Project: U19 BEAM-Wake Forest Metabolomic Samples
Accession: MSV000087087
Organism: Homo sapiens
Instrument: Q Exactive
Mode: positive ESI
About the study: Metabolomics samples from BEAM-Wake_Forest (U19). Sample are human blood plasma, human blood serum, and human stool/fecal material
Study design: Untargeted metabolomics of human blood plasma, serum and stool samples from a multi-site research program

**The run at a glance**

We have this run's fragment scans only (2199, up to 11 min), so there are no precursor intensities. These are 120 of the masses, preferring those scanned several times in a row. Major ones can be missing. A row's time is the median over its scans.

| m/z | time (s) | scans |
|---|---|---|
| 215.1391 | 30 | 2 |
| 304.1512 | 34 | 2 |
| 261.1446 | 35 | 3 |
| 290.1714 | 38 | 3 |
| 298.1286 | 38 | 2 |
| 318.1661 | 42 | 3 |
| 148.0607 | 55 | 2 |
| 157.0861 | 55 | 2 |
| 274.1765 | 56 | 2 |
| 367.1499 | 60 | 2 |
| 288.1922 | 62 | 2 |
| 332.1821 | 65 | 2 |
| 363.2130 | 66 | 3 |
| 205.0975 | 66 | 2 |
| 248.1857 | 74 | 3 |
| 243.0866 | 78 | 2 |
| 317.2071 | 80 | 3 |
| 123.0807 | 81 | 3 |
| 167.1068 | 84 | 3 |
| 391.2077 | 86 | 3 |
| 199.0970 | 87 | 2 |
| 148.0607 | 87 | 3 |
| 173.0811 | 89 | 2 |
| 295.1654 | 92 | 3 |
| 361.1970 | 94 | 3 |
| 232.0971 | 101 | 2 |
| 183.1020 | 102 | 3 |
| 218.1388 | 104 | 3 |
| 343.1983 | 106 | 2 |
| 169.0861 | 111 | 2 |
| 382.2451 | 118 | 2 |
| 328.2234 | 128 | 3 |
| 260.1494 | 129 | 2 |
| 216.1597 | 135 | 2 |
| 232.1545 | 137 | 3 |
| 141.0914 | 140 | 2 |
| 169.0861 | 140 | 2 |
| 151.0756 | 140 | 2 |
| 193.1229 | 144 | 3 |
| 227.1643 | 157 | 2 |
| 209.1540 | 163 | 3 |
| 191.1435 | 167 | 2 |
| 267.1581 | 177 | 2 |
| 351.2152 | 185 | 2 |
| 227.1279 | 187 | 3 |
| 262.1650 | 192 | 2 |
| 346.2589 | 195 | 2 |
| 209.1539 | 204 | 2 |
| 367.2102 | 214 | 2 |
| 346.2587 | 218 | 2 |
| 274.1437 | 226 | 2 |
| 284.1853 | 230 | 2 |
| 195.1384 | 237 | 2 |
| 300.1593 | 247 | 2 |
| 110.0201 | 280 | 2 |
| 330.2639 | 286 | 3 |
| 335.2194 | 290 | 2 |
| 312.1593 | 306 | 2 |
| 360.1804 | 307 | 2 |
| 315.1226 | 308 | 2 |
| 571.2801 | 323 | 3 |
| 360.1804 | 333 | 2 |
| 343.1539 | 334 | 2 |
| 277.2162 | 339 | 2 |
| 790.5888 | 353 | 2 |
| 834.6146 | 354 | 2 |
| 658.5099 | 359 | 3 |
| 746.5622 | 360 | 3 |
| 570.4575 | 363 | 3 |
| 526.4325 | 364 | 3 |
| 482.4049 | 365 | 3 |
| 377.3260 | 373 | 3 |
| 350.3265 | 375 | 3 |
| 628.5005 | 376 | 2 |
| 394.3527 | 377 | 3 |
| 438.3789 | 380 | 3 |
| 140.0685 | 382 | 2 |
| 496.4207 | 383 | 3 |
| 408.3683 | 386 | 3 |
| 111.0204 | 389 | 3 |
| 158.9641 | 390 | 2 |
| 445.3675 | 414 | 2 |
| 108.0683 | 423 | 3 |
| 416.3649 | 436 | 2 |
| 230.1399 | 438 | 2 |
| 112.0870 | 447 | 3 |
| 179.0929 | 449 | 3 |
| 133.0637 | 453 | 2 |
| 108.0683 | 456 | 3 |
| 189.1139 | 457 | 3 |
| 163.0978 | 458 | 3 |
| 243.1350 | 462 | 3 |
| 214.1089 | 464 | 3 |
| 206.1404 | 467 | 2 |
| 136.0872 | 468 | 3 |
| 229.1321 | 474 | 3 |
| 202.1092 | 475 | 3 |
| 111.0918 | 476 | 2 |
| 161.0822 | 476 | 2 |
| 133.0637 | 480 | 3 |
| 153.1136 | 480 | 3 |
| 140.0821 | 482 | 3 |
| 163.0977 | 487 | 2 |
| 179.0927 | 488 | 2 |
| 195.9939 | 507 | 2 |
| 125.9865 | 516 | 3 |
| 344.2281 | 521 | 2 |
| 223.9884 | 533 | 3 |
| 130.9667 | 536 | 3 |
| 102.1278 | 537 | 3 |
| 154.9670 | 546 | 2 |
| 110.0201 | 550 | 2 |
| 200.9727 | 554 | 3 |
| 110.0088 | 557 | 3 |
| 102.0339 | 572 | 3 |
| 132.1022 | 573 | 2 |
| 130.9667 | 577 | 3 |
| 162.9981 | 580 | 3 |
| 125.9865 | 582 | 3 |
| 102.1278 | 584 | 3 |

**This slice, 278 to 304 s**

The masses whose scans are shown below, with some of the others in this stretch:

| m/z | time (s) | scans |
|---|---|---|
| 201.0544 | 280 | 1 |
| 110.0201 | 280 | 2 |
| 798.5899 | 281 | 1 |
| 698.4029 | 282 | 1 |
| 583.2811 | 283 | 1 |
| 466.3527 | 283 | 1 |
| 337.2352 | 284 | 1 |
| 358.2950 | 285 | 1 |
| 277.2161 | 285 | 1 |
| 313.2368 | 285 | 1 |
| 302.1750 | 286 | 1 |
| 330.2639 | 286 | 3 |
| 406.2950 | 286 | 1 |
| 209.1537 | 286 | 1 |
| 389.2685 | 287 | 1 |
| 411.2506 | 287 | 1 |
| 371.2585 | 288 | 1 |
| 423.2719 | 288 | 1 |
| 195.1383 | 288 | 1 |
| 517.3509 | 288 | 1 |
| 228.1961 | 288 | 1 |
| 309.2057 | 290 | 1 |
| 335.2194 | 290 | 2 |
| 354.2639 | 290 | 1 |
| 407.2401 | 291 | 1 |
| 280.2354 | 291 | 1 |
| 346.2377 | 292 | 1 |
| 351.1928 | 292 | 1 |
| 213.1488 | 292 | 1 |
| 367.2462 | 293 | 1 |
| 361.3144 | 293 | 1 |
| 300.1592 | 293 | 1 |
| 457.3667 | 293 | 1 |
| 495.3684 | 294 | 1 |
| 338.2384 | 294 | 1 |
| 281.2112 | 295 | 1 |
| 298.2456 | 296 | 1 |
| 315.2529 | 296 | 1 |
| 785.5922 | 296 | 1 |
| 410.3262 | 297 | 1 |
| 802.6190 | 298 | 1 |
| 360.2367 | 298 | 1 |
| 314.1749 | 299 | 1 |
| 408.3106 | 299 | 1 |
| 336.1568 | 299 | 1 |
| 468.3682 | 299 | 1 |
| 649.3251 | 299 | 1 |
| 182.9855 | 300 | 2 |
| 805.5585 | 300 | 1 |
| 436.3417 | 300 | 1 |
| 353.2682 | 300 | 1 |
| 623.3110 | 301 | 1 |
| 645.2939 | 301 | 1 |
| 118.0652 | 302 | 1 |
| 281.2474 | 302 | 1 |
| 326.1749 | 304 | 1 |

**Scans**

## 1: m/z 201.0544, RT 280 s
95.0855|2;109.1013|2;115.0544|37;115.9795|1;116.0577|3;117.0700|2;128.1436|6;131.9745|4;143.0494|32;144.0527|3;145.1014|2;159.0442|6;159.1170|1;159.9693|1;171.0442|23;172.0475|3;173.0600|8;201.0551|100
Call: The ion is C12H9O3+. Estimated probability 1.00.
Peak assignments: m/z 115.0544 C9H7+ (C3H2O3 lost); m/z 117.0700 C9H9+ (C3O3 lost); m/z 143.0494 C10H7O+ (C2H2O2 lost); m/z 159.0442 C10H7O2+ (C2H2O lost); m/z 171.0442 C11H7O2+ (CH2O lost); m/z 173.0600 C11H9O2+ (CO lost); m/z 201.0551 C12H9O3+ (precursor)

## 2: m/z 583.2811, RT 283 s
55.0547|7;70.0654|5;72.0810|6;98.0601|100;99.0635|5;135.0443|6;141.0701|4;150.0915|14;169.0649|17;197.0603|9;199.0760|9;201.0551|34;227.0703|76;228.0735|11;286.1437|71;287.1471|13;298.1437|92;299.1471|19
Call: The ion is C35H39N2O6+. Estimated probability 0.94.
Peak assignments: m/z 55.0547 C4H7+; m/z 70.0654 C4H8N+; m/z 72.0810 C4H10N+; m/z 98.0601 C5H8NO+; m/z 135.0443 C8H7O2+; m/z 141.0701 C11H9+; m/z 150.0915 C9H12NO+; m/z 169.0649 C12H9O+; m/z 197.0603 C13H9O2+; m/z 199.0760 C13H11O2+; m/z 201.0551 C12H9O3+; m/z 227.0703 C14H11O3+; m/z 286.1437 C17H20NO3+; m/z 298.1437 C18H20NO3+

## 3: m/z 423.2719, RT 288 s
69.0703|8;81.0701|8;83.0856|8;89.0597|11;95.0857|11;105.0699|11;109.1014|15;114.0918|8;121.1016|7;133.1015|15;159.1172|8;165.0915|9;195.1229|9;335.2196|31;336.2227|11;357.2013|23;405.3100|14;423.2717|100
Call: By mass alone: 165.0915 C10H13O2+, 159.1172 C12H15+, 133.1015 C10H13+, 121.1016 C9H13+, 114.0918 C6H12NO+, 109.1014 C8H13+, 105.0699 C8H9+, 95.0857 C7H11+, 89.0597 C4H9O2+, 83.0856 C6H11+, 81.0701 C6H9+, 69.0703 C5H9+. Commonly read as 89.0597 (polyethylene glycol unit), though other structures fit.

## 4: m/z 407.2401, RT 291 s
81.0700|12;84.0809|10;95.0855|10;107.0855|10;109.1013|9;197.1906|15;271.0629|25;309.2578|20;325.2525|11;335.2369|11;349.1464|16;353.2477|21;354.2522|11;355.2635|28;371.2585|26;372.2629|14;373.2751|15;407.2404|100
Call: By mass alone: 109.1013 C8H13+, 107.0855 C8H11+, 95.0855 C7H11+, 84.0809 C5H10N+, 81.0700 C6H9+. Commonly read as 84.0809 (lysine or pipecolate immonium), though other structures fit.

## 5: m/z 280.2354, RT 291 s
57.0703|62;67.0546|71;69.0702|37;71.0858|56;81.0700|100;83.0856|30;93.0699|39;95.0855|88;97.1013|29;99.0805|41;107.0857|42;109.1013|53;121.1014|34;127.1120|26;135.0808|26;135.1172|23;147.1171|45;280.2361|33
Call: The ion is C18H31O2+. What was isolated is the M+1 isotope of that ion. Estimated probability 0.94.

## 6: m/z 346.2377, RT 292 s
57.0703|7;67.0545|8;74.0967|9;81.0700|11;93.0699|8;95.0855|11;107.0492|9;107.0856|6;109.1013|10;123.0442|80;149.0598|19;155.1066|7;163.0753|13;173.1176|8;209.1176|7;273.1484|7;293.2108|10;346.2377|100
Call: Ion C21H32NO3+, likely [M+H]+ of C21H31NO3; structure open. Estimated probability 0.92. Class: Phenols.
Peak assignments: m/z 57.0703 C4H9+; m/z 67.0545 C5H7+; m/z 74.0967 C4H12N+; m/z 81.0700 C6H9+; m/z 93.0699 C7H9+; m/z 95.0855 C7H11+; m/z 107.0492 C7H7O+; m/z 107.0856 C8H11+; m/z 109.1013 C8H13+; m/z 123.0442 C7H7O2+; m/z 149.0598 C9H9O2+ (C12H23NO lost); m/z 155.1066 C9H15O2+ (C12H17NO lost); m/z 163.0753 C10H11O2+ (C11H21NO lost); m/z 173.1176 C9H17O3+ (C12H15N lost); m/z 209.1176 C12H17O3+ (C9H15N lost); m/z 273.1484 C17H21O3+ (C4H11N lost); m/z 293.2108 C18H29O3+ (C3H3N lost); m/z 346.2377 C21H32NO3+ (precursor)
Ranked candidates for C21H31NO3 [M+H]+: 0.21 CC(C)CNC(=O)C=CC=CCCCCCCc1ccc(O)c(O)c1 (in silico); 0.79 none of these

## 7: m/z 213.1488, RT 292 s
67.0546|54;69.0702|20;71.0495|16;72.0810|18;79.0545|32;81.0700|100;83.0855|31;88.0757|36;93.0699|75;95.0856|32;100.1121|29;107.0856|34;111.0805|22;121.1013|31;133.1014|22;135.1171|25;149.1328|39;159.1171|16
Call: Ion C12H21O3+, likely [M+H]+ of C12H20O3; structure open. Estimated probability 0.80.
Peak assignments: m/z 67.0546 C5H7+ (C7H14O3 lost); m/z 69.0702 C5H9+ (C7H12O3 lost); m/z 71.0495 C4H7O+ (C8H14O2 lost); m/z 79.0545 C6H7+ (C6H14O3 lost); m/z 81.0700 C6H9+ (C6H12O3 lost); m/z 83.0855 C6H11+ (C6H10O3 lost); m/z 93.0699 C7H9+ (C5H12O3 lost); m/z 95.0856 C7H11+ (C5H10O3 lost); m/z 107.0856 C8H11+ (C4H10O3 lost); m/z 111.0805 C7H11O+ (C5H10O2 lost); m/z 121.1013 C9H13+ (C3H8O3 lost); m/z 133.1014 C10H13+; m/z 135.1171 C10H15+ (C2H6O3 lost); m/z 149.1328 C11H17+ (CH2O2 + H2O lost); m/z 159.1171 C12H15+ (3 H2O lost)

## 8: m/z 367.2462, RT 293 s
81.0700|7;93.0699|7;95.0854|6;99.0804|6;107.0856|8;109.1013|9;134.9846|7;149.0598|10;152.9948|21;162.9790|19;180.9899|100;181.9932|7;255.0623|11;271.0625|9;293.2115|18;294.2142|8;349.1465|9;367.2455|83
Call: By mass alone: 109.1013 C8H13+, 107.0856 C8H11+, 99.0804 C6H11O+, 95.0854 C7H11+, 93.0699 C7H9+, 81.0700 C6H9+.

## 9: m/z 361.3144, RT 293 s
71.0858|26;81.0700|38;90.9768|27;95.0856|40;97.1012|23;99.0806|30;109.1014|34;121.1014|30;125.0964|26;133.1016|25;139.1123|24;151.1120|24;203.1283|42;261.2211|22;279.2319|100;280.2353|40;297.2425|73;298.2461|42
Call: By mass alone: 151.1120 C10H15O+, 139.1123 C9H15O+, 133.1016 C10H13+, 125.0964 C8H13O+, 121.1014 C9H13+, 109.1014 C8H13+, 99.0806 C6H11O+, 97.1012 C7H13+, 95.0856 C7H11+, 81.0700 C6H9+, 71.0858 C5H11+.

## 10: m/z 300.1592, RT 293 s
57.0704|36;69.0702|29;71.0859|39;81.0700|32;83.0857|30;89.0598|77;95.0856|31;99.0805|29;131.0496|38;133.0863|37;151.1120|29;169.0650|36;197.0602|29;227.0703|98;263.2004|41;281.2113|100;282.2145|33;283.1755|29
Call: Best ion formula, uncertain: C18H22NO3+. Estimated probability 0.57.
Peak assignments: m/z 57.0704 C4H9+; m/z 69.0702 C5H9+; m/z 71.0859 C5H11+; m/z 81.0700 C6H9+; m/z 83.0857 C6H11+; m/z 95.0856 C7H11+; m/z 99.0805 C6H11O+; m/z 131.0496 C9H7O+ (C9H15NO2 lost); m/z 151.1120 C10H15O+ (C8H7NO2 lost); m/z 169.0650 C12H9O+ (C6H13NO2 lost); m/z 197.0602 C13H9O2+ (C5H13NO lost); m/z 227.0703 C14H11O3+ (C4H11N lost)

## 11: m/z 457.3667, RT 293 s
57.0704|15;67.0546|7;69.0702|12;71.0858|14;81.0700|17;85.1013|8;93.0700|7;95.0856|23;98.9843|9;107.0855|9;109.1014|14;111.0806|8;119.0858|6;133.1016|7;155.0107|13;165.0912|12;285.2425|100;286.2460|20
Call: The ion is C30H49O3+. Estimated probability 1.00. Class: Prenol lipids.
Peak assignments: m/z 57.0704 C4H9+; m/z 67.0546 C5H7+; m/z 69.0702 C5H9+; m/z 71.0858 C5H11+; m/z 81.0700 C6H9+; m/z 85.1013 C6H13+; m/z 93.0700 C7H9+; m/z 95.0856 C7H11+; m/z 107.0855 C8H11+; m/z 109.1014 C8H13+; m/z 111.0806 C7H11O+; m/z 119.0858 C9H11+; m/z 133.1016 C10H13+; m/z 165.0912 C10H13O2+; m/z 285.2425 C17H33O3+ (C13H16 lost)

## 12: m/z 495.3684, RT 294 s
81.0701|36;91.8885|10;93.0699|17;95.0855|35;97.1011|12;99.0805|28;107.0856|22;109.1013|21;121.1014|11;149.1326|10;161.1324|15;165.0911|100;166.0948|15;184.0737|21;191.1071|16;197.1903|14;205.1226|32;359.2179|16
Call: Ion C29H51O6+, likely [M+H]+ of C29H50O6; structure open. Estimated probability 0.88. Class: Prenol lipids.
Peak assignments: m/z 81.0701 C6H9+; m/z 93.0699 C7H9+; m/z 95.0855 C7H11+; m/z 97.1011 C7H13+; m/z 99.0805 C6H11O+; m/z 107.0856 C8H11+; m/z 109.1013 C8H13+; m/z 121.1014 C9H13+; m/z 149.1326 C11H17+; m/z 161.1324 C12H17+; m/z 165.0911 C10H13O2+; m/z 191.1071 C12H15O2+; m/z 197.1903 C13H25O+; m/z 205.1226 C13H17O2+

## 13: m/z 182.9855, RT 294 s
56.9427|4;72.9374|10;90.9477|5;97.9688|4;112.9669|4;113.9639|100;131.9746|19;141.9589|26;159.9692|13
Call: Likely inorganic or metal-containing ion. Estimated probability 0.80.

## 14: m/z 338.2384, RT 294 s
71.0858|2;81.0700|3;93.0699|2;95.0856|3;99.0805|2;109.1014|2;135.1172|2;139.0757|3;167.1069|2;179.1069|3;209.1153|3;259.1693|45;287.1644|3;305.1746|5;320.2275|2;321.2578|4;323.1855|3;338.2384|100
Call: By mass alone: 99.0805 C6H11O+, 95.0856 C7H11+, 93.0699 C7H9+, 81.0700 C6H9+.

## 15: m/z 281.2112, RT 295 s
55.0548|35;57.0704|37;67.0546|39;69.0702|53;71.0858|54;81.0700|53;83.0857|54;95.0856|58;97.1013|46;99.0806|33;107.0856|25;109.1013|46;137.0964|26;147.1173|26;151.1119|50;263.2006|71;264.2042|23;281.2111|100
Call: Ion C17H29O3+, likely [M+H]+ of C17H28O3; structure open. Estimated probability 0.86.
Peak assignments: m/z 55.0548 C4H7+; m/z 57.0704 C4H9+; m/z 67.0546 C5H7+; m/z 69.0702 C5H9+; m/z 71.0858 C5H11+; m/z 81.0700 C6H9+; m/z 83.0857 C6H11+ (C11H18O3 lost); m/z 95.0856 C7H11+ (C10H18O3 lost); m/z 97.1013 C7H13+ (C10H16O3 lost); m/z 99.0806 C6H11O+ (C11H18O2 lost); m/z 107.0856 C8H11+ (C9H18O3 lost); m/z 109.1013 C8H13+ (C9H16O3 lost); m/z 137.0964 C9H13O+ (C8H16O2 lost); m/z 147.1173 C11H15+ (C6H14O3 lost); m/z 151.1119 C10H15O+ (C7H14O2 lost); m/z 263.2006 C17H27O2+ (H2O lost); m/z 281.2111 C17H29O3+ (precursor)
Ranked candidates for C17H28O3 [M+H]+: 0.34 5-Pentyl-2-furanoctanoic acid, CCCCCc1ccc(CCCCCCCC(=O)O)o1; 0.66 none of these

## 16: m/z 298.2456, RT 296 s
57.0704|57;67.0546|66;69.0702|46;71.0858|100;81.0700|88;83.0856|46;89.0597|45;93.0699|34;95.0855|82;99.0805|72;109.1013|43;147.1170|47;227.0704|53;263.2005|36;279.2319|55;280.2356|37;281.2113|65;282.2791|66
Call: Best ion formula, uncertain: C18H33O3+. What was isolated is the M+1 isotope of that ion. Estimated probability 0.86.

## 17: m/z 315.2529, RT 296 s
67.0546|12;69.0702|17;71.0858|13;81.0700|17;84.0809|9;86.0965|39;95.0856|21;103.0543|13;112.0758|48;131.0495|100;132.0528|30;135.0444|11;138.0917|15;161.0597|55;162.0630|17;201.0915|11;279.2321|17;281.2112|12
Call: Mass differences fit 2 H2O to 279.2321. By mass alone: 112.0758 C6H10NO+, 103.0543 C8H7+, 95.0856 C7H11+, 86.0965 C5H12N+, 84.0809 C5H10N+, 81.0700 C6H9+, 71.0858 C5H11+, 69.0702 C5H9+, 67.0546 C5H7+. Commonly read as 86.0965 (leucine or isoleucine immonium), though other structures fit.

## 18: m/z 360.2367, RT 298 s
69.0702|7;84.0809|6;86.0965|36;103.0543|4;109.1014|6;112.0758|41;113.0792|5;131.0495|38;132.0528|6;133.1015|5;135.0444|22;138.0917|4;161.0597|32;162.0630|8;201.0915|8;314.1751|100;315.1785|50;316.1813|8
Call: Best ion formula, uncertain: C18H34NO6+. This scan alone may not settle the call. Estimated probability 0.57.
Peak assignments: m/z 69.0702 C5H9+; m/z 109.1014 C8H13+; m/z 131.0495 C9H7O+; m/z 133.1015 C10H13+; m/z 135.0444 C8H7O2+; m/z 161.0597 C10H9O2+

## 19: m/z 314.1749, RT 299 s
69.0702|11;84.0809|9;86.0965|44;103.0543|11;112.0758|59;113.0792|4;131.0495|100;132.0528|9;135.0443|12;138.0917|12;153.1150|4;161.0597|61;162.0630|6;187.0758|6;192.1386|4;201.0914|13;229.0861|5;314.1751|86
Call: The ion is C19H24NO3+. Estimated probability 1.00.
Peak assignments: m/z 69.0702 C5H9+; m/z 84.0809 C5H10N+; m/z 86.0965 C5H12N+; m/z 103.0543 C8H7+; m/z 112.0758 C6H10NO+; m/z 131.0495 C9H7O+ (C10H17NO2 lost); m/z 135.0443 C8H7O2+ (C11H17NO lost); m/z 138.0917 C8H12NO+ (C11H12O2 lost); m/z 161.0597 C10H9O2+ (C9H15NO lost); m/z 187.0758 C12H11O2+ (C7H13NO lost); m/z 201.0914 C13H13O2+ (C6H11NO lost); m/z 229.0861 C14H13O3+ (C5H11N lost); m/z 314.1751 C19H24NO3+ (precursor)

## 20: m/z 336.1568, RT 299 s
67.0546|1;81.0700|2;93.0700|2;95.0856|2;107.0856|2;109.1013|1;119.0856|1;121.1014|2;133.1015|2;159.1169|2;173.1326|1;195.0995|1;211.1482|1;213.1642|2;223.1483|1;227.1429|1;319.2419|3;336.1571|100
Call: Ion C19H23NNaO3+, likely [M+Na]+ of C19H23NO3; structure open. Another ion of the same compound would help confirm this. Estimated probability 0.88.
Peak assignments: m/z 67.0546 C5H7+; m/z 81.0700 C6H9+; m/z 93.0700 C7H9+; m/z 95.0856 C7H11+; m/z 107.0856 C8H11+; m/z 109.1013 C8H13+; m/z 119.0856 C9H11+; m/z 121.1014 C9H13+; m/z 133.1015 C10H13+; m/z 159.1169 C12H15+ (C7H8NNaO3 lost); m/z 173.1326 C13H17+ (C6H6NNaO3 lost); m/z 195.0995 C9H16NaO3+ (C10H7N lost); m/z 211.1482 C16H19+ (C3H4NNaO3 lost); m/z 213.1642 C16H21+ (C3H2NNaO3 lost); m/z 223.1483 C17H19+ (C2H4NNaO3 lost); m/z 227.1429 C16H19O+ (C3H4NNaO2 lost); m/z 336.1571 C19H23NNaO3+ (precursor)

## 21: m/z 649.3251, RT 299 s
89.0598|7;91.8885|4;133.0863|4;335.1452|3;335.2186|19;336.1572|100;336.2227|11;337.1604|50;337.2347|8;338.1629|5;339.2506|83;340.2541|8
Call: Appears at about the same time as scan 20, and together they fit one molecule, C19H23NO3, as [M+Na]+ there and [2M+Na]+ here. Tentatively O=C(C=CCCC=Cc1ccc2c(c1)OCO2)N1CCCCC1 or a related isomer (C19H23NO3, [2M+Na]+). Estimated probability 0.51. Class: Benzodioxoles. Another ion of the same compound would help confirm this.
Peak assignments: m/z 336.1572 C19H23NNaO3+; m/z 339.2506 C18H36NaO4+

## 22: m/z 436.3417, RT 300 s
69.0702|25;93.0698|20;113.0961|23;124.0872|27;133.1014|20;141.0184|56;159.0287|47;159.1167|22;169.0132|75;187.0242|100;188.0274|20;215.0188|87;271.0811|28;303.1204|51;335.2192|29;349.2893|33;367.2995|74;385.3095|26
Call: Best ion formula, uncertain: C26H46NO4+. This scan alone may not settle the call.

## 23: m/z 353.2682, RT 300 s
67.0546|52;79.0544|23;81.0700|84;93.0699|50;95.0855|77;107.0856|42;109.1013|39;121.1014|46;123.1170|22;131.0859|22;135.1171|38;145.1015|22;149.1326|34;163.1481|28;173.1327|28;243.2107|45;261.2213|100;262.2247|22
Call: [M+H]+ of MG 18:3, C21H36O4. Estimated probability 0.93.
Peak assignments: m/z 67.0546 C5H7+; m/z 79.0544 C6H7+; m/z 81.0700 C6H9+; m/z 93.0699 C7H9+; m/z 95.0855 C7H11+; m/z 107.0856 C8H11+; m/z 109.1013 C8H13+; m/z 121.1014 C9H13+; m/z 123.1170 C9H15+; m/z 131.0859 C10H11+; m/z 135.1171 C10H15+; m/z 145.1015 C11H13+; m/z 149.1326 C11H17+; m/z 163.1481 C12H19+ (C9H18O4 lost); m/z 173.1327 C13H17+; m/z 243.2107 C18H27+; m/z 261.2213 C18H29O+ (C3H8O3 lost)

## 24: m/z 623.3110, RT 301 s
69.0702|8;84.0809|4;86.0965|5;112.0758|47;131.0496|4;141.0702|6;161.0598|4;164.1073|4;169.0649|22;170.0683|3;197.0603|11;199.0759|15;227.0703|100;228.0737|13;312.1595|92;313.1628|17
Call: The ion is C38H43N2O6+. Estimated probability 0.99. Class: Benzodioxoles.
Peak assignments: m/z 69.0702 C5H9+; m/z 84.0809 C5H10N+; m/z 86.0965 C5H12N+; m/z 112.0758 C6H10NO+; m/z 141.0702 C11H9+; m/z 161.0598 C10H9O2+; m/z 169.0649 C12H9O+; m/z 197.0603 C13H9O2+; m/z 199.0759 C13H11O2+; m/z 227.0703 C14H11O3+; m/z 312.1595 C19H22NO3+

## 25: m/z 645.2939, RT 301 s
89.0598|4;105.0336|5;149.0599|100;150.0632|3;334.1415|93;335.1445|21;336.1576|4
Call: [2M+Na]+ of C19H21NO3; best candidate, uncertain: Piperettine, O=C(C=CC=CC=Cc1ccc2c(c1)OCO2)N1CCCCC1. Estimated probability 0.67. Class: Benzodioxoles. Another ion of the same compound would help confirm this.
Peak assignments: m/z 105.0336 C7H5O+; m/z 149.0599 C9H9O2+; m/z 334.1415 C19H21NNaO3+; m/z 336.1576 C19H23NNaO3+

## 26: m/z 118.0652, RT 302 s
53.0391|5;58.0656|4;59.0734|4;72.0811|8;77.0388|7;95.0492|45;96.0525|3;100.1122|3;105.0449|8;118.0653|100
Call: Best ion formula, uncertain: C8H8N+.

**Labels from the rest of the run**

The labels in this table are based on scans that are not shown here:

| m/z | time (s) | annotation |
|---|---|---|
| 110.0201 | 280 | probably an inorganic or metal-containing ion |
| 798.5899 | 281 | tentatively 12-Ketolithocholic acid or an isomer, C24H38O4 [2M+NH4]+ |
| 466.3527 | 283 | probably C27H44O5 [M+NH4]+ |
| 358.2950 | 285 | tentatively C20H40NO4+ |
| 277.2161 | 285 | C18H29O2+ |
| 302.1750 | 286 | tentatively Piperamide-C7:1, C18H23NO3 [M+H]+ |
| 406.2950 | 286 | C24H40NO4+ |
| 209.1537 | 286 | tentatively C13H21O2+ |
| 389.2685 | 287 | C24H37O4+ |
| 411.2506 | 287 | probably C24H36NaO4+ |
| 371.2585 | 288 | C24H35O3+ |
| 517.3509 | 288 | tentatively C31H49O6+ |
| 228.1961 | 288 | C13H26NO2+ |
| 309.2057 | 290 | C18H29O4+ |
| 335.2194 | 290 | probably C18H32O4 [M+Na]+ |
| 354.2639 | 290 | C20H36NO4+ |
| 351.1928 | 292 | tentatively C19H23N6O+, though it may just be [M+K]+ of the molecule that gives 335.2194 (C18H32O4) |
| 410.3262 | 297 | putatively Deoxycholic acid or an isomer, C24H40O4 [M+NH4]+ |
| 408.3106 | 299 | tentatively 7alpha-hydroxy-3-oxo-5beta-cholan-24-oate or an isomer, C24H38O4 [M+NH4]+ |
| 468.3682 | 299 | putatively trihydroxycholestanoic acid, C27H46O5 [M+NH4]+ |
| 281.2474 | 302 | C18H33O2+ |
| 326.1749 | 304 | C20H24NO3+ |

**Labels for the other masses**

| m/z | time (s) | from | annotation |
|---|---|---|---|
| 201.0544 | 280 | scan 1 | C12H9O3+ |
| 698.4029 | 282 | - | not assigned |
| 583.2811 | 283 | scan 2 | C35H39N2O6+ |
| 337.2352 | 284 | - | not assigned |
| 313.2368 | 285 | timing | probably [M+H]+ of the molecule that gives 335.2194 (C18H32O4) |
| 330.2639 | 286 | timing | probably [M+NH4]+ of the molecule that gives 335.2194 (C18H32O4) |
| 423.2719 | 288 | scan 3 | not assigned |
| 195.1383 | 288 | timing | probably [M+H-H2O]+ of the molecule that gives 213.1488 (C12H20O3) |
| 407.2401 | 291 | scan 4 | not assigned |
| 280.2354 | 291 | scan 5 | perhaps an isotope peak of C18H31O2+ |
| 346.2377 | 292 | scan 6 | probably C21H31NO3 [M+H]+ |
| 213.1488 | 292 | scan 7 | probably C12H20O3 [M+H]+ |
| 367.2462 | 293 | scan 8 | not assigned |
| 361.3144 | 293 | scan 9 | not assigned |
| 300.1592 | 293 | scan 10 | tentatively C18H22NO3+ |
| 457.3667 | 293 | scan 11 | C30H49O3+ |
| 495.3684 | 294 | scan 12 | probably C29H50O6 [M+H]+ |
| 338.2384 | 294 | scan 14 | not assigned |
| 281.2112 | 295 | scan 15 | probably C17H28O3 [M+H]+ |
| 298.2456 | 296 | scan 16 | perhaps an isotope peak of C18H33O3+ |
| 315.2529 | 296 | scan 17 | not assigned |
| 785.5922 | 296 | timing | probably [2M+H]+ of the molecule that gives 410.3262 (putatively Deoxycholic acid or an isomer) |
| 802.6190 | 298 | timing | probably [2M+NH4]+ of the molecule that gives 410.3262 (putatively Deoxycholic acid or an isomer) |
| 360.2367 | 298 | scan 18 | tentatively C18H34NO6+ |
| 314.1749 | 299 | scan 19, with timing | probably [M+H]+ of the molecule that gives 649.3251 (tentatively O=C(C=CCCC=Cc1ccc2c(c1)OCO2)N1CCCCC1 or an isomer) |
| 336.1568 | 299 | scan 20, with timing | probably [M+Na]+ of the molecule that gives 649.3251 (tentatively O=C(C=CCCC=Cc1ccc2c(c1)OCO2)N1CCCCC1 or an isomer) |
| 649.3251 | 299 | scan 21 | tentatively O=C(C=CCCC=Cc1ccc2c(c1)OCO2)N1CCCCC1 or an isomer, C19H23NO3 [2M+Na]+ |
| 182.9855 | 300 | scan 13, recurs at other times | probably an inorganic or metal-containing ion (perhaps background, or a peak's tail) |
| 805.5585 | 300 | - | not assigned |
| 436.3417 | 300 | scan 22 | tentatively C26H46NO4+ |
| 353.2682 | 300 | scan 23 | MG 18:3, C21H36O4 [M+H]+ |
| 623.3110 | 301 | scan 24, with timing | probably [2M+H]+ of the molecule that gives 645.2939 (tentatively Piperettine) |
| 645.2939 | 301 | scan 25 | tentatively Piperettine, C19H21NO3 [2M+Na]+ |
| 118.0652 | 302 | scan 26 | tentatively C8H8N+ |

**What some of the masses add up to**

- At 290 s, 3 masses probably come from one molecule, C18H32O4: 335.2194 [M+Na]+, 313.2368 [M+H]+ and 330.2639 [M+NH4]+.
- At 292 s, 2 masses probably come from one molecule, C12H20O3: 213.1488 [M+H]+ and 195.1383 [M+H-H2O]+.
- At 297 s, 3 masses probably come from one molecule, putatively Deoxycholic acid or an isomer (C24H40O4): 410.3262 [M+NH4]+, 785.5922 [2M+H]+ and 802.6190 [2M+NH4]+.
- At 299 s, 3 masses probably come from one molecule, tentatively O=C(C=CCCC=Cc1ccc2c(c1)OCO2)N1CCCCC1 or an isomer (C19H23NO3): 649.3251 [2M+Na]+, 314.1749 [M+H]+ and 336.1568 [M+Na]+.
- At 301 s, 2 masses probably come from one molecule, tentatively Piperettine (C19H21NO3): 645.2939 [2M+Na]+ and 623.3110 [2M+H]+.